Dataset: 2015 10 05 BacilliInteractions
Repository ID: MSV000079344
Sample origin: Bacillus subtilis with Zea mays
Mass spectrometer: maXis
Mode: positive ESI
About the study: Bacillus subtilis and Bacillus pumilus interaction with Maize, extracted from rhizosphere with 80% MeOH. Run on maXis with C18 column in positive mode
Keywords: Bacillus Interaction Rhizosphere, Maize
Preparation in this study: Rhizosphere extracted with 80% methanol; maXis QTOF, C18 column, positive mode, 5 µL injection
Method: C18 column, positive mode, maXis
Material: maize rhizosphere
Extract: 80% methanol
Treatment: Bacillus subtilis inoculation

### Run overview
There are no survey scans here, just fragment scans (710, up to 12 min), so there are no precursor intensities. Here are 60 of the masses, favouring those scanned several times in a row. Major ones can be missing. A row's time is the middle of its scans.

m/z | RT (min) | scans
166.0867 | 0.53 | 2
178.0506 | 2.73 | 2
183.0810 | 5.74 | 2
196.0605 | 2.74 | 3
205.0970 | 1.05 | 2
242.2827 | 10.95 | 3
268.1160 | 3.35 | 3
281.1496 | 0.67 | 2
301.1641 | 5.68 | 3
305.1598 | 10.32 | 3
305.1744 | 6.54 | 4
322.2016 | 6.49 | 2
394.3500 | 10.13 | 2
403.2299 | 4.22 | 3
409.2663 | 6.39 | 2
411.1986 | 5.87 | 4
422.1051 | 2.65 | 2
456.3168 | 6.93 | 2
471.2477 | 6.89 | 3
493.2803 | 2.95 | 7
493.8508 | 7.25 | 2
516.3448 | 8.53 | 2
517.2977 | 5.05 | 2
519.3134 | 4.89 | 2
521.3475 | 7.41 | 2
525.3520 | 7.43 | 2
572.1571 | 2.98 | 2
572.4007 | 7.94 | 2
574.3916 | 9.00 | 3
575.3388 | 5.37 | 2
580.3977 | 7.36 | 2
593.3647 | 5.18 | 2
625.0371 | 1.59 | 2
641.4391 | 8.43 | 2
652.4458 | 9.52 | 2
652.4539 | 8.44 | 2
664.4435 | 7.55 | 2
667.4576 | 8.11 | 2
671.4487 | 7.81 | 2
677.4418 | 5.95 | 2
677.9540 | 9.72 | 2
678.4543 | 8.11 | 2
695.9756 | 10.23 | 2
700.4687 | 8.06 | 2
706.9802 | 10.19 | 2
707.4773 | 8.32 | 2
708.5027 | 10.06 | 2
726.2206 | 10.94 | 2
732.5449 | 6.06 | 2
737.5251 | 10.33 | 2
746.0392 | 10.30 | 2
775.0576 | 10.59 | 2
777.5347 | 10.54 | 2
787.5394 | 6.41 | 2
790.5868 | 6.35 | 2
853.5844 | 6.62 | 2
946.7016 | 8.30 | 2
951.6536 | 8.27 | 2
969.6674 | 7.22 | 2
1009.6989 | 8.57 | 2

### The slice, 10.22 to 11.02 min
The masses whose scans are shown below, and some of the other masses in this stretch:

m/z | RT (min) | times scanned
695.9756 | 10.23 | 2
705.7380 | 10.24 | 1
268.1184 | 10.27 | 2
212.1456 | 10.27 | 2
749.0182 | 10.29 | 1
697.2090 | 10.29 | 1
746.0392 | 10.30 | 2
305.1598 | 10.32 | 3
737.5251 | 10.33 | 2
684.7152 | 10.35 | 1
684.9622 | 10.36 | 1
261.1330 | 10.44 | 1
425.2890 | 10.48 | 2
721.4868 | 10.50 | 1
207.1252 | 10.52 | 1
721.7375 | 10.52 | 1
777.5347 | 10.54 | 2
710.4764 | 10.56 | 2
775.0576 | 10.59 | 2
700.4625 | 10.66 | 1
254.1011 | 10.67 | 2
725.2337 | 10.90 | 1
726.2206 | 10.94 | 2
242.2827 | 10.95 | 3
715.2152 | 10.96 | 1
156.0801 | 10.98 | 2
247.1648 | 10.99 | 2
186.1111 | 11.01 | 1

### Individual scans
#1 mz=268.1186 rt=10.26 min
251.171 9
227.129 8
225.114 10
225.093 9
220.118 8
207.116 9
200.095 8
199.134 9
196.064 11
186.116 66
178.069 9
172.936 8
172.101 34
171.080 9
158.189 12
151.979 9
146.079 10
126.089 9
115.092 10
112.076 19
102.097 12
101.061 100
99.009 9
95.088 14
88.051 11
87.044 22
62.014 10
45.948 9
Losses from the precursor: HNCO to 225.114. Small ions: 99.009 C4H3O3+, 87.044 C4H7O2+. No confident formula. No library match.

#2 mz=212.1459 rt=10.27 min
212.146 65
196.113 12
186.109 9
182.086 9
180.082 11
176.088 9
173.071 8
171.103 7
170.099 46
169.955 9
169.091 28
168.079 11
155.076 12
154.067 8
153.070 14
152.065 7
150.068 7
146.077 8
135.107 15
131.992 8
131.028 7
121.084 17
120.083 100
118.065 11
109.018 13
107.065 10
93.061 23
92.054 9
Losses from the precursor: C3H6 to 170.099. Ranked ion formulas (unconfirmed): C12H22NS+ 0.40. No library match.

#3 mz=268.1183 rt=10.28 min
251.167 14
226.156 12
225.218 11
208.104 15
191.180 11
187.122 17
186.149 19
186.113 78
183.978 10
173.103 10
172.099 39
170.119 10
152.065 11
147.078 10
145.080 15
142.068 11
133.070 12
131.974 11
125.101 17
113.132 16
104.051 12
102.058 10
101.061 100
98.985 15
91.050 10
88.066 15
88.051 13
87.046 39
Small ions: 113.132 C8H17+, 104.051 C7H6N+. No confident formula. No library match.

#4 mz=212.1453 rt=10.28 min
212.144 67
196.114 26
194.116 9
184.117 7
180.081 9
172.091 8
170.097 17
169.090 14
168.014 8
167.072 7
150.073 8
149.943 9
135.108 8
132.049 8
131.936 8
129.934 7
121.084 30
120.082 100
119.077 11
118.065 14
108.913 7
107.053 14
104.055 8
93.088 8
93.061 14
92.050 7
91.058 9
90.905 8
Small ions: 170.097 C12H12N+, 120.082 C8H10N+, 92.050 C6H6N+. Often a marker: 120.082 (phenylalanine immonium); isomers are possible. No confident formula. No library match.

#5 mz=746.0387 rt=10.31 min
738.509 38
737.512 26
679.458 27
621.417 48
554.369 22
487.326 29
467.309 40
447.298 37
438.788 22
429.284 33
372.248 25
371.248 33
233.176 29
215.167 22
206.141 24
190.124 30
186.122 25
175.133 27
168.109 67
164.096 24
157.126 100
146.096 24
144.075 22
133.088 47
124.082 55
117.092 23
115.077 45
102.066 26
Small ions: 117.092 C6H13O2+, 115.077 C6H11O2+. No confident formula. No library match.

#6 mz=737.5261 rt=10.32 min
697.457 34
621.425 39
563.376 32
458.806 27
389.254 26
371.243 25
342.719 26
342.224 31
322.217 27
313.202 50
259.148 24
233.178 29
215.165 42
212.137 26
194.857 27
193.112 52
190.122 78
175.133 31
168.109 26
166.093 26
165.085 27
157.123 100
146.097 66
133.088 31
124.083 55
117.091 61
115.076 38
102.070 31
Small ions: 157.123 C9H17O2+, 146.097 C10H12N+. No confident formula. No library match.

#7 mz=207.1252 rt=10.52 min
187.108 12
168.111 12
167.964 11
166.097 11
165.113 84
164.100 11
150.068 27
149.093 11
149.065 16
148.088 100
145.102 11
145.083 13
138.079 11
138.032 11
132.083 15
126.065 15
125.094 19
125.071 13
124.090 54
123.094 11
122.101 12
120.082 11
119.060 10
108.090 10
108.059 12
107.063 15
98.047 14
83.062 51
Ion formula probably C10H15N4O+. A better scan would help confirm this.

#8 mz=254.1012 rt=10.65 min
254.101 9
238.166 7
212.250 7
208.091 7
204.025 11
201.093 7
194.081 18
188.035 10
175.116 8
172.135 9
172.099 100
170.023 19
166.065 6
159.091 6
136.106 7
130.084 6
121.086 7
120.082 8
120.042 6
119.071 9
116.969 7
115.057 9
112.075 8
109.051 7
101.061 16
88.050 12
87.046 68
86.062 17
Losses from the precursor: C2H4O2 to 194.081. Small ions: 121.086 C5H13O3+, 120.082 C8H10N+, 119.071 C5H11O3+, 101.061 C5H9O2+. No confident formula. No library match.

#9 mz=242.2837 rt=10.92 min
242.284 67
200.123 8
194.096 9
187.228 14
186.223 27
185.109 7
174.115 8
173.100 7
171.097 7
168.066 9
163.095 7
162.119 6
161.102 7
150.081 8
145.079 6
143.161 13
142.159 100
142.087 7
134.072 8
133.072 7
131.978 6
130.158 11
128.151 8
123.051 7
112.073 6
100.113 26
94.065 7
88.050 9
Composition C16H36N+; not identified further. Likely class: Organonitrogen compounds.
Fragment ions:
242.284 C16H36N+ precursor
186.223 C12H28N+ (loss of C4H8)
142.159 C9H20N+
130.158 C8H20N+
100.113 C6H14N+

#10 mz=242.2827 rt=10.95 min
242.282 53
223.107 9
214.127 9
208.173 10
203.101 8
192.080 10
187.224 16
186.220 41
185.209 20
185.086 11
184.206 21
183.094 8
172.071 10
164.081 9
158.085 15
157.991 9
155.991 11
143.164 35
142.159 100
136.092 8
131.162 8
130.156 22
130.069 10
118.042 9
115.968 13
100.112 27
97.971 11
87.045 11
[M]+ of C16H36N; best candidate, uncertain: Tetrabutylammonium, CCCC[N+](CCCC)(CCCC)CCCC. Some main peaks are unassigned, so the spectrum may be mixed.

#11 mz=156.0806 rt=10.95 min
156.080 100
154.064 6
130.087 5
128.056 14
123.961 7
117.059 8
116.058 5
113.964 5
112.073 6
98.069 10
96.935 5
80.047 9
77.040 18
Ion formula probably C11H10N+.

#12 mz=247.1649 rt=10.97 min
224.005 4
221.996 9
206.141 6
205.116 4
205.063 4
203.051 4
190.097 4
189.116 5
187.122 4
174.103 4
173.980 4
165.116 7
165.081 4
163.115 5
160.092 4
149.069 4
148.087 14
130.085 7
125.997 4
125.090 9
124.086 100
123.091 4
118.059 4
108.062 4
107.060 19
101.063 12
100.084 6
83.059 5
Ion formula probably C11H23N2O4+. Some main peaks are unassigned, so the spectrum may be mixed.

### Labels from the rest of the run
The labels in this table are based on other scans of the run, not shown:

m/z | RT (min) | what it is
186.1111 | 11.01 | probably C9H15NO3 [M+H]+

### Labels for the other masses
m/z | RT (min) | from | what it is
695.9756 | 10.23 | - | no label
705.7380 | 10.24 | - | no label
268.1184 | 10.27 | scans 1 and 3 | no label
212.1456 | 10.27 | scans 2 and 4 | no label
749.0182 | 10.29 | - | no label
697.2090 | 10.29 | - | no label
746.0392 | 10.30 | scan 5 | no label
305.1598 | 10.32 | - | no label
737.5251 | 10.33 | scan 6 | no label
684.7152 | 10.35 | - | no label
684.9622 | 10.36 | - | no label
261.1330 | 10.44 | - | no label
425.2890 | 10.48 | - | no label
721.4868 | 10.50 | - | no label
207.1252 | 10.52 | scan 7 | tentatively C10H15N4O+
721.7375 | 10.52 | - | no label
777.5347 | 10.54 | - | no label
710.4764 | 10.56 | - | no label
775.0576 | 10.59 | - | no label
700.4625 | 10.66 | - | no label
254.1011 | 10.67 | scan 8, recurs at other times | no label (perhaps background, or a peak's tail)
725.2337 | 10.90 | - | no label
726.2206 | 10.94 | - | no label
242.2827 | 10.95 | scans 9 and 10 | tentatively Tetrabutylammonium, C16H36N [M]+ (the spectrum may be mixed), usually a lab contaminant
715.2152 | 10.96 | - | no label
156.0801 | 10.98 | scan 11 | tentatively C11H10N+
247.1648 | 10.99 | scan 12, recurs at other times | tentatively C11H23N2O4+ (the spectrum may be mixed) (perhaps background, or a peak's tail)